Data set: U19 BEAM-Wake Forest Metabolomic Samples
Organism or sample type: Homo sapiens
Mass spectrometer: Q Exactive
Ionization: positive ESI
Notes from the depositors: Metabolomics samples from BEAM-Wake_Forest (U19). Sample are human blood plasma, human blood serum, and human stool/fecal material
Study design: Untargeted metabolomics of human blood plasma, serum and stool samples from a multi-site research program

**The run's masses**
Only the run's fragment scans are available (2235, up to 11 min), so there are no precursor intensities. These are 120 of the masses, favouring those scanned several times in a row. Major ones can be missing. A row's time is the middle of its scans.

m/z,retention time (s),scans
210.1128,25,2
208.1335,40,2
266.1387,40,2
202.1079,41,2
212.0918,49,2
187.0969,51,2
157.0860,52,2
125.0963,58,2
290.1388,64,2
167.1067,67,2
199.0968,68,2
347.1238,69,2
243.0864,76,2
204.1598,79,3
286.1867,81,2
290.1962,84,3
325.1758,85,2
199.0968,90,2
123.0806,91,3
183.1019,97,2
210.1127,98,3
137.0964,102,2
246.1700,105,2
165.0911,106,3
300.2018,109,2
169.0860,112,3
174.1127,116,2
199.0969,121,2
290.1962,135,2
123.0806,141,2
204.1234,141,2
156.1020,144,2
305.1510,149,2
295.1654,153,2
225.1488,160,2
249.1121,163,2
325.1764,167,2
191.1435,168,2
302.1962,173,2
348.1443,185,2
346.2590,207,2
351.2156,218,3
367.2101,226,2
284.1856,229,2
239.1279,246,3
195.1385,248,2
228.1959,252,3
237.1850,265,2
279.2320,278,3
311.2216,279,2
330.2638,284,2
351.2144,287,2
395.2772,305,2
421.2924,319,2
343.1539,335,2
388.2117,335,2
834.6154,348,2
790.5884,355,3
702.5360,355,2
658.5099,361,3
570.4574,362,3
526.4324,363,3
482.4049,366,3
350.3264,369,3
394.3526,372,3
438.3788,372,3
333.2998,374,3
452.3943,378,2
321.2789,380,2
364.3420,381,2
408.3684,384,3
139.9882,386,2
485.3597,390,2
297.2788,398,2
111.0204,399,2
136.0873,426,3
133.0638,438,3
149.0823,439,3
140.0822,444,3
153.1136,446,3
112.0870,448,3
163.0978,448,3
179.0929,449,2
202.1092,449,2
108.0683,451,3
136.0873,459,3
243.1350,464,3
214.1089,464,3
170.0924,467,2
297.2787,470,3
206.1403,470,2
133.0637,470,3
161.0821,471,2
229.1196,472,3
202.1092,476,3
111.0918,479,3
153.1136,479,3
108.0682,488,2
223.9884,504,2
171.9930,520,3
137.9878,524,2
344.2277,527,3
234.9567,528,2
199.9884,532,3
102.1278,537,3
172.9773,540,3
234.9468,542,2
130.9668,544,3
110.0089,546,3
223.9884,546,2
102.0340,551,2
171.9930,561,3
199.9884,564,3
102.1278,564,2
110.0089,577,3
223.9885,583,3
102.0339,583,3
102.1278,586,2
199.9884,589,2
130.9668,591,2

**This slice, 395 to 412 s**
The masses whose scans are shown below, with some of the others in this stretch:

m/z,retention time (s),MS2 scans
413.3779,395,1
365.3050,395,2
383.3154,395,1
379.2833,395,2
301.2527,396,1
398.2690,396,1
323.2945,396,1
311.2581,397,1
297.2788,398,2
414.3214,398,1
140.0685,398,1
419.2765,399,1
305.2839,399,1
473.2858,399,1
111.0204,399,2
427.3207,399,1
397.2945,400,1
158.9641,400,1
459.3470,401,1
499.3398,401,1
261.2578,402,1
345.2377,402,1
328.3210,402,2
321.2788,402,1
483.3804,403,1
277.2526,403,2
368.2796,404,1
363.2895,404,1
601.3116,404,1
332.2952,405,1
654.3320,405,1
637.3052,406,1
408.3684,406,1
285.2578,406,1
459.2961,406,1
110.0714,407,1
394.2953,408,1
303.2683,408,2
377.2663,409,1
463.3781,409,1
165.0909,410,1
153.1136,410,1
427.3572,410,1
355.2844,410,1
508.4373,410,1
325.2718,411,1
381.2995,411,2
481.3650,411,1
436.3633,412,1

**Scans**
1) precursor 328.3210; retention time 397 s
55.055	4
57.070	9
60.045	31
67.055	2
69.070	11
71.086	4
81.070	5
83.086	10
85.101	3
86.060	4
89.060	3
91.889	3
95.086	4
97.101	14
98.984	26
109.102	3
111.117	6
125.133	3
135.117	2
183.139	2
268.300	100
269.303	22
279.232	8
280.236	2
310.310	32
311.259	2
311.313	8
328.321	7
Ion C20H42NO2+, likely [M+H]+ of C20H41NO2; structure open. (p = 0.96).
Chance of each structure for C20H41NO2 [M+H]+: N-[(2S,3R)-3-hydroxyoctadecan-2-yl]acetamide, CCCCCCCCCCCCCCCC(O)C(C)NC(C)=O 0.49; none of these 0.51
Peak formulas, by exact mass: 57.070 C4H9+; 60.045 C2H6NO+; 69.070 C5H9+; 71.086 C5H11+; 81.070 C6H9+; 83.086 C6H11+; 86.060 C4H8NO+; 97.101 C7H13+; 111.117 C8H15+; 268.300 C18H38N+ loss of C2H4O2; 310.310 C20H40NO+ loss of H2O; 328.321 C20H42NO2+ precursor

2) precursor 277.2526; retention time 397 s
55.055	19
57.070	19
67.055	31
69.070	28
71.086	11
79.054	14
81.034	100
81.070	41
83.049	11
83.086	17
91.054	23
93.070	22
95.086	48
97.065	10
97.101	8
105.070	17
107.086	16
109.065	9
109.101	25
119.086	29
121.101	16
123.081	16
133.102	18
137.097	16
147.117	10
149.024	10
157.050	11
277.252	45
The ion is C19H33O+. (p = 0.99).
Peak formulas, by exact mass: 55.055 C4H7+; 57.070 C4H9+; 67.055 C5H7+; 69.070 C5H9+; 71.086 C5H11+; 79.054 C6H7+; 81.034 C5H5O+; 81.070 C6H9+; 83.049 C5H7O+; 83.086 C6H11+; 91.054 C7H7+; 93.070 C7H9+; 95.086 C7H11+; 97.065 C6H9O+; 97.101 C7H13+; 105.070 C8H9+; 107.086 C8H11+; 109.065 C7H9O+; 109.101 C8H13+; 119.086 C9H11+; 121.101 C9H13+; 123.081 C8H11O+; 133.102 C10H13+; 137.097 C9H13O+; 147.117 C11H15+; 277.252 C19H33O+ precursor

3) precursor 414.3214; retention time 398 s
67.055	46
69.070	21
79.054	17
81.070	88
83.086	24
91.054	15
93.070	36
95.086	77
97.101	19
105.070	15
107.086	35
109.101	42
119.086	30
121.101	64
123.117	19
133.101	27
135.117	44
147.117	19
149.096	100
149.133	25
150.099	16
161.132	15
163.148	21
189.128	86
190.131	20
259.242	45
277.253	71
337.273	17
Ion C23H44NO5+, likely [M+NH4]+ of C23H40O5; structure open. (p = 0.86).
Peak formulas, by exact mass: 67.055 C5H7+; 69.070 C5H9+; 79.054 C6H7+; 81.070 C6H9+; 83.086 C6H11+; 91.054 C7H7+; 93.070 C7H9+; 95.086 C7H11+; 97.101 C7H13+; 105.070 C8H9+; 107.086 C8H11+; 109.101 C8H13+; 119.086 C9H11+; 121.101 C9H13+; 123.117 C9H15+; 133.101 C10H13+; 135.117 C10H15+; 147.117 C11H15+; 149.096 C10H13O+; 149.133 C11H17+; 161.132 C12H17+; 163.148 C12H19+; 189.128 C13H17O+; 277.253 C19H33O+; 337.273 C21H37O3+ loss of C2H7NO2

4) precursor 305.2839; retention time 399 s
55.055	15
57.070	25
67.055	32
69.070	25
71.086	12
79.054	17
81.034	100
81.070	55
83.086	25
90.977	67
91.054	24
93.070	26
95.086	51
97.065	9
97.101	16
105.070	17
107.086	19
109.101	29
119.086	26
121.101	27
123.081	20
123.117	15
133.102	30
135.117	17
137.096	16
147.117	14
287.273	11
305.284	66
The ion is C21H37O+. (p = 1.00).
Peak formulas, by exact mass: 55.055 C4H7+; 57.070 C4H9+; 67.055 C5H7+; 69.070 C5H9+; 71.086 C5H11+; 79.054 C6H7+; 81.034 C5H5O+; 81.070 C6H9+; 83.086 C6H11+; 91.054 C7H7+; 93.070 C7H9+; 95.086 C7H11+; 97.065 C6H9O+; 97.101 C7H13+; 105.070 C8H9+; 107.086 C8H11+; 109.101 C8H13+; 119.086 C9H11+; 121.101 C9H13+; 123.081 C8H11O+; 123.117 C9H15+; 133.102 C10H13+; 135.117 C10H15+; 137.096 C9H13O+; 147.117 C11H15+; 287.273 C21H35+ loss of H2O; 305.284 C21H37O+ precursor

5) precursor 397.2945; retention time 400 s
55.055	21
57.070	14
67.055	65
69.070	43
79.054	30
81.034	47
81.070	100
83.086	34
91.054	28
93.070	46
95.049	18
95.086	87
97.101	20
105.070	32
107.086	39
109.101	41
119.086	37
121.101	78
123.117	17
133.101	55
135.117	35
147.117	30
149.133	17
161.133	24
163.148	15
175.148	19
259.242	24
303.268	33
Elutes with scan 3, and together they fit one molecule, C23H40O5, as [M+NH4]+ there and [M+H]+ here. That would make the ion C23H41O5+.
Peak formulas, by exact mass: 55.055 C4H7+; 57.070 C4H9+; 67.055 C5H7+; 69.070 C5H9+; 79.054 C6H7+; 81.034 C5H5O+; 81.070 C6H9+; 83.086 C6H11+; 91.054 C7H7+; 93.070 C7H9+; 95.049 C6H7O+; 95.086 C7H11+; 97.101 C7H13+; 105.070 C8H9+; 107.086 C8H11+; 109.101 C8H13+; 119.086 C9H11+; 121.101 C9H13+; 123.117 C9H15+; 133.101 C10H13+; 135.117 C10H15+; 147.117 C11H15+; 149.133 C11H17+; 161.133 C12H17+; 163.148 C12H19+; 175.148 C13H19+; 259.242 C19H31+; 303.268 C21H35O+ loss of C2H6O4

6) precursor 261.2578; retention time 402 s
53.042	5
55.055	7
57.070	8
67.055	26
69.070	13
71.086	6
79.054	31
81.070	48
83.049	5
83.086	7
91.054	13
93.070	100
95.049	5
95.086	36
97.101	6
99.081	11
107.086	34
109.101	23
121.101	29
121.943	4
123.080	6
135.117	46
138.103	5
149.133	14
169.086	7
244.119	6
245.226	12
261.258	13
The ion is C19H33+. (p = 1.00).
Peak formulas, by exact mass: 55.055 C4H7+; 57.070 C4H9+; 67.055 C5H7+; 69.070 C5H9+; 71.086 C5H11+; 79.054 C6H7+; 81.070 C6H9+; 83.086 C6H11+; 91.054 C7H7+; 93.070 C7H9+; 95.086 C7H11+; 97.101 C7H13+; 107.086 C8H11+; 109.101 C8H13+; 121.101 C9H13+; 135.117 C10H15+; 149.133 C11H17+; 245.226 C18H29+ loss of CH4; 261.258 C19H33+ precursor

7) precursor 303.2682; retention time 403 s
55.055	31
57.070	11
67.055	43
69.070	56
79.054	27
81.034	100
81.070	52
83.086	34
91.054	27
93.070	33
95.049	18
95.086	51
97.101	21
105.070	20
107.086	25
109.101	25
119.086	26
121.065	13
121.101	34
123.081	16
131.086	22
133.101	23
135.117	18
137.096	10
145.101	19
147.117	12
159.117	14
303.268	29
The ion is C21H35O+. (p = 1.00).
Peak formulas, by exact mass: 55.055 C4H7+; 57.070 C4H9+; 67.055 C5H7+; 69.070 C5H9+; 79.054 C6H7+; 81.034 C5H5O+; 81.070 C6H9+; 83.086 C6H11+; 91.054 C7H7+; 93.070 C7H9+; 95.049 C6H7O+; 95.086 C7H11+; 97.101 C7H13+; 105.070 C8H9+; 107.086 C8H11+; 109.101 C8H13+; 119.086 C9H11+; 121.065 C8H9O+; 121.101 C9H13+; 123.081 C8H11O+; 131.086 C10H11+; 133.101 C10H13+; 135.117 C10H15+; 137.096 C9H13O+; 145.101 C11H13+; 147.117 C11H15+; 159.117 C12H15+; 303.268 C21H35O+ precursor

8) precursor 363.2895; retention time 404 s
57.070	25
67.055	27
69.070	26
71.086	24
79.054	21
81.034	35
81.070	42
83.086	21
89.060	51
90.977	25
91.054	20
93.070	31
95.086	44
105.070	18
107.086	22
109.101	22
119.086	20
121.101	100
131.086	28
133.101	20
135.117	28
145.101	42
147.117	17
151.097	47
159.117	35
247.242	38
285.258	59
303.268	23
The ion is C23H39O3+. Another ion of the same compound would help confirm this. (p = 0.96).
Peak formulas, by exact mass: 57.070 C4H9+; 67.055 C5H7+; 69.070 C5H9+; 71.086 C5H11+; 79.054 C6H7+; 81.034 C5H5O+; 81.070 C6H9+; 83.086 C6H11+; 91.054 C7H7+; 93.070 C7H9+; 95.086 C7H11+; 105.070 C8H9+; 107.086 C8H11+; 109.101 C8H13+; 119.086 C9H11+; 121.101 C9H13+; 131.086 C10H11+; 133.101 C10H13+; 135.117 C10H15+; 145.101 C11H13+; 147.117 C11H15+; 159.117 C12H15+; 247.242 C18H31+; 285.258 C21H33+ loss of C2H6O3; 303.268 C21H35O+ loss of C2H4O2

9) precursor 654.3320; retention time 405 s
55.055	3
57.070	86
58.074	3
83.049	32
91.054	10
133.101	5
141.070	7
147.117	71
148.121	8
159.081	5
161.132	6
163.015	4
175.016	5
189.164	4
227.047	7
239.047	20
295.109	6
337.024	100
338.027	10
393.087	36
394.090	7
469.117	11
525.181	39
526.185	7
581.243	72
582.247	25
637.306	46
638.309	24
Tentative composition C33H54NO8P2+. (p = 0.79).
Chance of each structure for C33H50O8P2 [M+NH4]+: CC(C)(C)c1ccc(OP2(=O)OCC3(CO2)COP(=O)(Oc2ccc(C(C)(C)C)cc2C(C)(C)C)OC3)c(C(C)(C)C)c1 0.51; none of these 0.49
Peak formulas, by exact mass: 57.070 C4H9+; 83.049 C5H7O+; 91.054 C7H7+; 133.101 C10H13+; 141.070 C11H9+; 147.117 C11H15+; 159.081 C11H11O+; 161.132 C12H17+; 175.016 C6H8O4P+; 227.047 C10H12O4P+; 239.047 C11H12O4P+; 295.109 C15H20O4P+; 337.024 C11H15O8P2+; 393.087 C15H23O8P2+; 469.117 C21H27O8P2+; 525.181 C25H35O8P2+; 581.243 C29H43O8P2+ loss of C4H11N; 637.306 C33H51O8P2+ loss of NH3

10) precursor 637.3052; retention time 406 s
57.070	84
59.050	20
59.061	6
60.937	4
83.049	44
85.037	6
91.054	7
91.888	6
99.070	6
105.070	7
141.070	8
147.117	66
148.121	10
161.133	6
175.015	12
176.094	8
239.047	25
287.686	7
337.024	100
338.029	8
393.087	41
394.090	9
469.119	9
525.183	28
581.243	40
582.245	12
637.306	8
Tentative composition C33H51O8P2+. (p = 0.66).
Chance of each structure for C33H50O8P2 [M+H]+: CC(C)(C)c1ccc(OP2(=O)OCC3(CO2)COP(=O)(Oc2ccc(C(C)(C)C)cc2C(C)(C)C)OC3)c(C(C)(C)C)c1 0.49; none of these 0.51
Peak formulas, by exact mass: 57.070 C4H9+; 59.050 C3H7O+; 83.049 C5H7O+; 91.054 C7H7+; 105.070 C8H9+; 141.070 C11H9+; 147.117 C11H15+; 161.133 C12H17+; 175.015 C6H8O4P+; 239.047 C11H12O4P+; 337.024 C11H15O8P2+; 393.087 C15H23O8P2+; 469.119 C21H27O8P2+; 525.183 C25H35O8P2+; 581.243 C29H43O8P2+ loss of C4H8; 637.306 C33H51O8P2+ precursor

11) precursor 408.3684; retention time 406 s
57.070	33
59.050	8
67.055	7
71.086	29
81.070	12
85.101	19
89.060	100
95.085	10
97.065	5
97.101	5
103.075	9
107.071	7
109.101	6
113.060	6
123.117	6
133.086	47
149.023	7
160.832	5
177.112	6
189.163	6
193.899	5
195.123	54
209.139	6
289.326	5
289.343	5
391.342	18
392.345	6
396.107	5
Tentatively 2-[2-[2-(2-tetradecoxyethoxy)ethoxy]ethoxy]ethanol, CCCCCCCCCCCCCCOCCOCCOCCOCCO or a related isomer (C22H46O5, [M+NH4]+). (p = 0.66). Class: Organooxygen compounds.
Peak formulas, by exact mass: 57.070 C4H9+; 59.050 C3H7O+; 67.055 C5H7+; 71.086 C5H11+; 81.070 C6H9+; 85.101 C6H13+; 95.085 C7H11+; 97.065 C6H9O+; 97.101 C7H13+; 103.075 C5H11O2+; 107.071 C4H11O3+; 109.101 C8H13+; 113.060 C6H9O2+; 123.117 C9H15+; 189.163 C14H21+; 195.123 C8H19O5+; 209.139 C9H21O5+; 391.342 C22H47O5+ loss of NH3

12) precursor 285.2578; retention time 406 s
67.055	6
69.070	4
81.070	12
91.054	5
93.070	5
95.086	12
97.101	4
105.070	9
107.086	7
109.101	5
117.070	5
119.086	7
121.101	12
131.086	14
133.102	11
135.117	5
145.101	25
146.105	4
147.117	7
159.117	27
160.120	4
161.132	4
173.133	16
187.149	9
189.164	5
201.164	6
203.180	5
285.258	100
The ion is C21H33+. (p = 1.00).
Peak formulas, by exact mass: 67.055 C5H7+; 69.070 C5H9+; 81.070 C6H9+; 91.054 C7H7+; 93.070 C7H9+; 95.086 C7H11+; 97.101 C7H13+; 105.070 C8H9+; 107.086 C8H11+; 109.101 C8H13+; 117.070 C9H9+; 119.086 C9H11+; 121.101 C9H13+; 131.086 C10H11+; 133.102 C10H13+; 135.117 C10H15+; 145.101 C11H13+; 147.117 C11H15+; 159.117 C12H15+; 161.132 C12H17+; 173.133 C13H17+; 187.149 C14H19+ loss of C7H14; 189.164 C14H21+ loss of C7H12; 201.164 C15H21+ loss of C6H12; 203.180 C15H23+ loss of C6H10; 285.258 C21H33+ precursor

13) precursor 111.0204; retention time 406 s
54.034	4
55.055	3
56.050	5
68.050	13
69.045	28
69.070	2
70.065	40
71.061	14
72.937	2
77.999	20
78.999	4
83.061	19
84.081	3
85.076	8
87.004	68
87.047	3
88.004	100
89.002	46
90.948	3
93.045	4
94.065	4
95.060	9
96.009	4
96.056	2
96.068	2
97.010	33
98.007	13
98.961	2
Not annotated.

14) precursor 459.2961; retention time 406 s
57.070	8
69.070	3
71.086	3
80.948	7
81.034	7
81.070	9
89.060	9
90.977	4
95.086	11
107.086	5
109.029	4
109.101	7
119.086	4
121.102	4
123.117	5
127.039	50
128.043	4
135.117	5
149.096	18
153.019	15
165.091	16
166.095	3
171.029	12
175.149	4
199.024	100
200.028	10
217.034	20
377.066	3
Ion C24H43O8+, likely [M+H]+ of C24H42O8; structure open. (p = 0.91). Class: Carboxylic acids and derivatives.
Chance of each structure for C24H42O8 [M+H]+: tetrabutyl butane-1,2,3,4-tetracarboxylate, CCCCOC(=O)CC(C(=O)OCCCC)C(CC(=O)OCCCC)C(=O)OCCCC 0.37; tetrakis(2-methylpropyl) butane-1,2,3,4-tetracarboxylate, CC(C)COC(=O)CC(C(=O)OCC(C)C)C(CC(=O)OCC(C)C)C(=O)OCC(C)C 0.13; tetrabutan-2-yl butane-1,2,3,4-tetracarboxylate, CCC(C)OC(=O)CC(C(=O)OC(C)CC)C(CC(=O)OC(C)CC)C(=O)OC(C)CC 0.04; tetratert-butyl butane-1,2,3,4-tetracarboxylate, CC(C)(C)OC(=O)CC(C(=O)OC(C)(C)C)C(CC(=O)OC(C)(C)C)C(=O)OC(C)(C)C 0.03; none of these 0.43
Peak formulas, by exact mass: 57.070 C4H9+; 81.034 C5H5O+; 81.070 C6H9+; 89.060 C4H9O2+; 95.086 C7H11+; 107.086 C8H11+; 109.029 C6H5O2+; 109.101 C8H13+; 119.086 C9H11+; 123.117 C9H15+; 127.039 C6H7O3+; 135.117 C10H15+; 149.096 C10H13O+; 153.019 C7H5O4+; 165.091 C10H13O2+; 171.029 C7H7O5+; 199.024 C8H7O6+; 217.034 C8H9O7+

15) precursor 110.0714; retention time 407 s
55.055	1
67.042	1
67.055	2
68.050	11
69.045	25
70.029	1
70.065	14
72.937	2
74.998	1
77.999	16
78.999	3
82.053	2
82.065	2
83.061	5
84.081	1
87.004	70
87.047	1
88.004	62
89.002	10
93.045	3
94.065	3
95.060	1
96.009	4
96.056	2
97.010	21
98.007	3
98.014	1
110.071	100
The ion is C5H8N3+. This scan alone may not settle the call.

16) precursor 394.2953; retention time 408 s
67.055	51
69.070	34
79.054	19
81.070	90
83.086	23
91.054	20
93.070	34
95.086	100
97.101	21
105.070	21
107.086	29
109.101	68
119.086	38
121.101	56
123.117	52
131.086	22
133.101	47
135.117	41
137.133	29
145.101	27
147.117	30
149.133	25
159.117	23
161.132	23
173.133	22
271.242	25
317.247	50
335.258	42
The ion is C23H40NO4+. (p = 1.00).
Peak formulas, by exact mass: 67.055 C5H7+; 69.070 C5H9+; 79.054 C6H7+; 81.070 C6H9+; 83.086 C6H11+; 91.054 C7H7+; 93.070 C7H9+; 95.086 C7H11+; 97.101 C7H13+; 105.070 C8H9+; 107.086 C8H11+; 109.101 C8H13+; 119.086 C9H11+; 121.101 C9H13+; 123.117 C9H15+; 131.086 C10H11+; 133.101 C10H13+; 135.117 C10H15+; 137.133 C10H17+; 145.101 C11H13+; 147.117 C11H15+; 149.133 C11H17+; 159.117 C12H15+; 161.132 C12H17+; 173.133 C13H17+; 271.242 C20H31+; 317.247 C21H33O2+ loss of C2H7NO2; 335.258 C21H35O3+ loss of C2H5NO

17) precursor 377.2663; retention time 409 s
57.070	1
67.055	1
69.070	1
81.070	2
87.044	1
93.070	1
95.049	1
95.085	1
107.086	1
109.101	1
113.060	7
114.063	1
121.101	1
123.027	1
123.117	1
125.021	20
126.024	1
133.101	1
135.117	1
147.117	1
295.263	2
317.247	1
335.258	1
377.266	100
Tentatively Persenone B, CCCCCCCCCCCCCC=CC(=O)CC(O)COC(C)=O or a related isomer (C21H38O4, [M+Na]+). (p = 0.53).
Peak formulas, by exact mass: 81.070 C6H9+; 87.044 C4H7O2+; 95.049 C6H7O+; 95.085 C7H11+; 109.101 C8H13+; 113.060 C6H9O2+; 125.021 C4H6NaO3+; 133.101 C10H13+; 295.263 C19H35O2+ loss of C2H3NaO2; 377.266 C21H38NaO4+ precursor

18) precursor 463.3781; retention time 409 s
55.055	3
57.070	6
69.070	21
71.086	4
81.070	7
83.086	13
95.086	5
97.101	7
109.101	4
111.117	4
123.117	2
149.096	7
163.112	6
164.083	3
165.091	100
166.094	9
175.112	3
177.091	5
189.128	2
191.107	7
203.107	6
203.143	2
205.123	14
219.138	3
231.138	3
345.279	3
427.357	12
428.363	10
Tentatively Cc1c(C)c2c(c(C)c1O)CCC(C)(CCCC(C)CCCC(C)(O)CCCC(C)(C)O)O2 or a related isomer (C29H50O4, [M+H]+). (p = 0.51).
Chance of each structure for C29H50O4 [M+H]+: Cc1c(C)c2c(c(C)c1O)CCC(C)(CCCC(C)CCCC(C)(O)CCCC(C)(C)O)O2 0.15; Cc1c(C)c2c(c(C)c1O)CCC(C)(CCCC(C)CC(O)CC(C)CCCC(C)(C)O)O2 0.05; none of these 0.80
Peak formulas, by exact mass: 57.070 C4H9+; 69.070 C5H9+; 81.070 C6H9+; 83.086 C6H11+; 95.086 C7H11+; 97.101 C7H13+; 109.101 C8H13+; 111.117 C8H15+; 149.096 C10H13O+; 163.112 C11H15O+; 165.091 C10H13O2+; 177.091 C11H13O2+; 191.107 C12H15O2+; 203.107 C13H15O2+; 205.123 C13H17O2+; 427.357 C29H47O2+ loss of 2 H2O

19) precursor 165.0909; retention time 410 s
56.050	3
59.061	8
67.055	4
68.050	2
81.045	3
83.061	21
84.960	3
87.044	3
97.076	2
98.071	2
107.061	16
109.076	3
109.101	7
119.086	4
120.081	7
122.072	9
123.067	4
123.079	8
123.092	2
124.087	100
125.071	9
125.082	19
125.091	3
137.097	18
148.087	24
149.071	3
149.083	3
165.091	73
Ion C10H13O2+, likely [M+H]+ of C10H12O2; structure open.

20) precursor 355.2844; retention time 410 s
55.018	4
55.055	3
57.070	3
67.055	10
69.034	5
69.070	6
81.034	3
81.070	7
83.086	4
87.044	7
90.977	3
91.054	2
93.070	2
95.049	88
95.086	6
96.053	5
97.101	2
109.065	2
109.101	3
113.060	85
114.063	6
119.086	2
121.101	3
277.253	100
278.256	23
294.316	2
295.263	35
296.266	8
Comes out with scan 17, and the two masses fit one molecule, C21H38O4, as [M+Na]+ there and [M+H]+ here. So this ion is probably C21H39O4+.
Chance of each structure for C21H38O4 [M+H]+: Persenone B, CCCCCCCCCCCCCC=CC(=O)CC(O)COC(C)=O 0.38; [(2R,3R,4R)-2-methyl-5-oxo-4-tetradecyloxolan-3-yl] acetate, CCCCCCCCCCCCCCC1C(=O)OC(C)C1OC(C)=O 0.04; 7-(2-hydroxytetradecyl)-2,6-dioxabicyclo[3.3.1]nonan-3-one, CCCCCCCCCCCCC(O)CC1CC2CC(CC(=O)O2)O1 0.03; none of these 0.55
Peak formulas, by exact mass: 55.018 C3H3O+; 67.055 C5H7+; 69.034 C4H5O+; 69.070 C5H9+; 81.070 C6H9+; 83.086 C6H11+; 87.044 C4H7O2+; 95.049 C6H7O+; 95.086 C7H11+; 113.060 C6H9O2+; 277.253 C19H33O+ loss of C2H6O3; 295.263 C19H35O2+ loss of C2H4O2

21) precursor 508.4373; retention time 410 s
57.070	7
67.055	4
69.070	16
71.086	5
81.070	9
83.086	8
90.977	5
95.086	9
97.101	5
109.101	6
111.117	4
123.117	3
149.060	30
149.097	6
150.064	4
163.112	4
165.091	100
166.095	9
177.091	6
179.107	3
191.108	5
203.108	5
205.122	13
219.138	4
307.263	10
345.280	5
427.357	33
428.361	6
Ion C31H58NO4+, likely [M+NH4]+ of C31H54O4; structure open. (p = 0.83). Class: Prenol lipids.
Peak formulas, by exact mass: 57.070 C4H9+; 69.070 C5H9+; 71.086 C5H11+; 81.070 C6H9+; 83.086 C6H11+; 95.086 C7H11+; 97.101 C7H13+; 109.101 C8H13+; 149.060 C9H9O2+; 149.097 C10H13O+; 163.112 C11H15O+; 165.091 C10H13O2+; 177.091 C11H13O2+; 191.108 C12H15O2+; 203.108 C13H15O2+; 205.122 C13H17O2+; 307.263 C20H35O2+; 427.357 C29H47O2+

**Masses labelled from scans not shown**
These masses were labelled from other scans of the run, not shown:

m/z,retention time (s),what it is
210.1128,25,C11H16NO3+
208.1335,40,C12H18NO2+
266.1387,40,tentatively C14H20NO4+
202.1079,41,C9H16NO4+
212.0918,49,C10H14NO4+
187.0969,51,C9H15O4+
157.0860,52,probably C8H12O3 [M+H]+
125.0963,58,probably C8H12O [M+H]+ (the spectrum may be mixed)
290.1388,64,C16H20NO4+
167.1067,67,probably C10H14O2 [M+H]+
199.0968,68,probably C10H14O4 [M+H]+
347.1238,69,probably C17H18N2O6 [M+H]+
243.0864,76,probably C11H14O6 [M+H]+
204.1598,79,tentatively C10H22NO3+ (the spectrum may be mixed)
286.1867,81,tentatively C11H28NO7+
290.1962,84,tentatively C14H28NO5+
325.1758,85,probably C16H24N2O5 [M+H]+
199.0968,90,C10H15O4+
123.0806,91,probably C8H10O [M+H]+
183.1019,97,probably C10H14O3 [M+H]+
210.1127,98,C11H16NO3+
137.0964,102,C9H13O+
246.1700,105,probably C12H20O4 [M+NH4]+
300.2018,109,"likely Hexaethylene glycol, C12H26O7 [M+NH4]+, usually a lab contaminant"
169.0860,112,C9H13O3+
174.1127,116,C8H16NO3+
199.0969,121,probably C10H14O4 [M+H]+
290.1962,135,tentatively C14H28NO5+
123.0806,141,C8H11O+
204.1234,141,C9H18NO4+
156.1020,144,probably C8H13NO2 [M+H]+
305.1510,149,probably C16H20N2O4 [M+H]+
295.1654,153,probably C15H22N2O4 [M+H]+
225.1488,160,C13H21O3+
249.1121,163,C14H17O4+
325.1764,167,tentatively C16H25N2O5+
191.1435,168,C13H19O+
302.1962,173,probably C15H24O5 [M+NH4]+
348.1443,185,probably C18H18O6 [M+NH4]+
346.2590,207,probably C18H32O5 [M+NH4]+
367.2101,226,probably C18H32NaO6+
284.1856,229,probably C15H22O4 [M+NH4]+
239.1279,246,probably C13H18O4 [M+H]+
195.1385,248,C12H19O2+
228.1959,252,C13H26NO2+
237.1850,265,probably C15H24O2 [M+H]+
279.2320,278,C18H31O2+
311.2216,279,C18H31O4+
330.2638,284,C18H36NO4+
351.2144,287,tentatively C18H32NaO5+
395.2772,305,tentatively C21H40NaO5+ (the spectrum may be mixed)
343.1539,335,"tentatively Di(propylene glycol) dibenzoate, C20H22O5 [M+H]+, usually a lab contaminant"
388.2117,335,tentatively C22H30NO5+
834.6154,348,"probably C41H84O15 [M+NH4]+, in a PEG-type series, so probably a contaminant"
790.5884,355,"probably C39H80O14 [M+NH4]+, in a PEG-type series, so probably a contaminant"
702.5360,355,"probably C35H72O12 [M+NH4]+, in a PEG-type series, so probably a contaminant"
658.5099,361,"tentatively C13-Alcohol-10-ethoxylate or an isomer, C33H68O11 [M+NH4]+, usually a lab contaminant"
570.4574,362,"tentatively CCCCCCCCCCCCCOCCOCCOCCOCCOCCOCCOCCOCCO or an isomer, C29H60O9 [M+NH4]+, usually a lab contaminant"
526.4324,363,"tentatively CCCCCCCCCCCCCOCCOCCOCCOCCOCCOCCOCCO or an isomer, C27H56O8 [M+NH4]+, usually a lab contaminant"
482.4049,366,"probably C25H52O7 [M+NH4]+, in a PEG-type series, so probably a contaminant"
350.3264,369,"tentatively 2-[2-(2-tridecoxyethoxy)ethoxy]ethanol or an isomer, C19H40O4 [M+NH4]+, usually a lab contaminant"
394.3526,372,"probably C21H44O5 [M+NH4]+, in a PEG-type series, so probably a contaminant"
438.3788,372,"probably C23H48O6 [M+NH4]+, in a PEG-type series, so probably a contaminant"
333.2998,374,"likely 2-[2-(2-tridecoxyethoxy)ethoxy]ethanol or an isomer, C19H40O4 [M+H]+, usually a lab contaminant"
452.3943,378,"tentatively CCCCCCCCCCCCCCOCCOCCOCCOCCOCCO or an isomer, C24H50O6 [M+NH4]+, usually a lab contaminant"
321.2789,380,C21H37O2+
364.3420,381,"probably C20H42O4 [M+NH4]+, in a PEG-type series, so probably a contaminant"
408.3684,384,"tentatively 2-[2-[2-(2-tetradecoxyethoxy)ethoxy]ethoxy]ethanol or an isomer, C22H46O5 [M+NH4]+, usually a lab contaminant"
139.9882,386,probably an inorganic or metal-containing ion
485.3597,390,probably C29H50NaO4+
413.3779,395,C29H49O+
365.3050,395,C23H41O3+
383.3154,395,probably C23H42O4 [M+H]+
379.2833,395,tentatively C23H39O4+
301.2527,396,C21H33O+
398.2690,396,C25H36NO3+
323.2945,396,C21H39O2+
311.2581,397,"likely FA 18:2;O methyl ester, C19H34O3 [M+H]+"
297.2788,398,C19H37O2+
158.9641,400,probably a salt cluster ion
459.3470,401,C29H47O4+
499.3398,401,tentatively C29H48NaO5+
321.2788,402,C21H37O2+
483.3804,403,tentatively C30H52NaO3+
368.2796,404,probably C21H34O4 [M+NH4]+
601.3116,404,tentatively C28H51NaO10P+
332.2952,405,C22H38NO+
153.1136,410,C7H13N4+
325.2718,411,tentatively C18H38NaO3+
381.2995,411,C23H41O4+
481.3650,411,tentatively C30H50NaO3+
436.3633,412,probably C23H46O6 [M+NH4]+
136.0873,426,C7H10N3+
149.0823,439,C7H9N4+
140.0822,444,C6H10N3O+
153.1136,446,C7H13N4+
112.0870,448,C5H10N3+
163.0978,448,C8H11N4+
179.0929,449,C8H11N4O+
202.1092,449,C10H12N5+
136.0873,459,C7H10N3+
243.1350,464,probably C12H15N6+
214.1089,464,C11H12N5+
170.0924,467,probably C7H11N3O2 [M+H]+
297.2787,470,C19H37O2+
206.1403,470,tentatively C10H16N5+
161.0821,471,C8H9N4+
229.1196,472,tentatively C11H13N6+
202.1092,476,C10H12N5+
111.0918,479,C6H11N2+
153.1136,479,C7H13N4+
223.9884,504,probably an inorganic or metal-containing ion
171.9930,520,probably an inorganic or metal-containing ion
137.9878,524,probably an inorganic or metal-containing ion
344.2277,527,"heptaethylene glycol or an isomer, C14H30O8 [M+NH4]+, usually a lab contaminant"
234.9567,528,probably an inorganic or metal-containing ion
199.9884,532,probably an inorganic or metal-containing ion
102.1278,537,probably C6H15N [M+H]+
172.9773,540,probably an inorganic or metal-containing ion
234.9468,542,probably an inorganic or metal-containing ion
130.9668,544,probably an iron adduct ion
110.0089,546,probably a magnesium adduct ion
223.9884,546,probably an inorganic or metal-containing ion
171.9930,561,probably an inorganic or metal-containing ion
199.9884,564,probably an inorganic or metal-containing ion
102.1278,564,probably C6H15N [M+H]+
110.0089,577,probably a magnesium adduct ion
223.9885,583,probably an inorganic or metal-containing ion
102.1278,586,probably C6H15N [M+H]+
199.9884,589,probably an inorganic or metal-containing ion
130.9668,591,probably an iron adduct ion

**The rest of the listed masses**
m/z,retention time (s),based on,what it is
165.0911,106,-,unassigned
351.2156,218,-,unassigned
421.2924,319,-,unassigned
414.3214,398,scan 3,probably C23H40O5 [M+NH4]+
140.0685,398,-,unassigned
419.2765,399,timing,probably [M+Na]+ of the molecule that gives 414.3214 (C23H40O5)
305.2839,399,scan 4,C21H37O+
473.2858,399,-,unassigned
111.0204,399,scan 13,unassigned
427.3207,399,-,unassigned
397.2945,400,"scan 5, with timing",probably [M+H]+ of the molecule that gives 414.3214 (C23H40O5)
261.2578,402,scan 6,C19H33+
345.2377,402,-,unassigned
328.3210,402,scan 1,probably C20H41NO2 [M+H]+
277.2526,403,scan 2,C19H33O+
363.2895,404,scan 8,probably C23H39O3+
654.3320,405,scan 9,tentatively C33H54NO8P2+
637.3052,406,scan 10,tentatively C33H51O8P2+
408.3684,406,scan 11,"tentatively 2-[2-[2-(2-tetradecoxyethoxy)ethoxy]ethoxy]ethanol or an isomer, C22H46O5 [M+NH4]+, usually a lab contaminant"
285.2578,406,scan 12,C21H33+
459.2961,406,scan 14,probably C24H42O8 [M+H]+
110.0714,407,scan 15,probably C5H8N3+
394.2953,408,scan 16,C23H40NO4+
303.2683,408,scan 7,C21H35O+
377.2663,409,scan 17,"tentatively Persenone B or an isomer, C21H38O4 [M+Na]+"
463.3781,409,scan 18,"tentatively Cc1c(C)c2c(c(C)c1O)CCC(C)(CCCC(C)CCCC(C)(O)CCCC(C)(C)O)O2 or an isomer, C29H50O4 [M+H]+"
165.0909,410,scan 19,probably C10H12O2 [M+H]+
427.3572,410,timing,probably [M+H-2H2O]+ of the molecule that gives 463.3781 (C29H50O4)
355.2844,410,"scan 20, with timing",probably [M+H]+ of the molecule that gives 377.2663 (tentatively Persenone B or an isomer)
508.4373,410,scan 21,probably C31H54O4 [M+NH4]+
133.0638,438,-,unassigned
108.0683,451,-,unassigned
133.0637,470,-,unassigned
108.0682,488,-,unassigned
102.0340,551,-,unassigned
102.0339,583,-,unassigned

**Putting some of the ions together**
- At 398 s, 3 masses probably come from one molecule, C23H40O5: 414.3214 [M+NH4]+, 397.2945 [M+H]+ and 419.2765 [M+Na]+.
- At 409 s, 2 masses probably come from one molecule, tentatively Persenone B or an isomer (C21H38O4): 377.2663 [M+Na]+ and 355.2844 [M+H]+.
- At 409 s, 2 masses probably come from one molecule, tentatively Cc1c(C)c2c(c(C)c1O)CCC(C)(CCCC(C)CCCC(C)(O)CCCC(C)(C)O)O2 or an isomer (C29H50O4): 463.3781 [M+H]+ and 427.3572 [M+H-2H2O]+.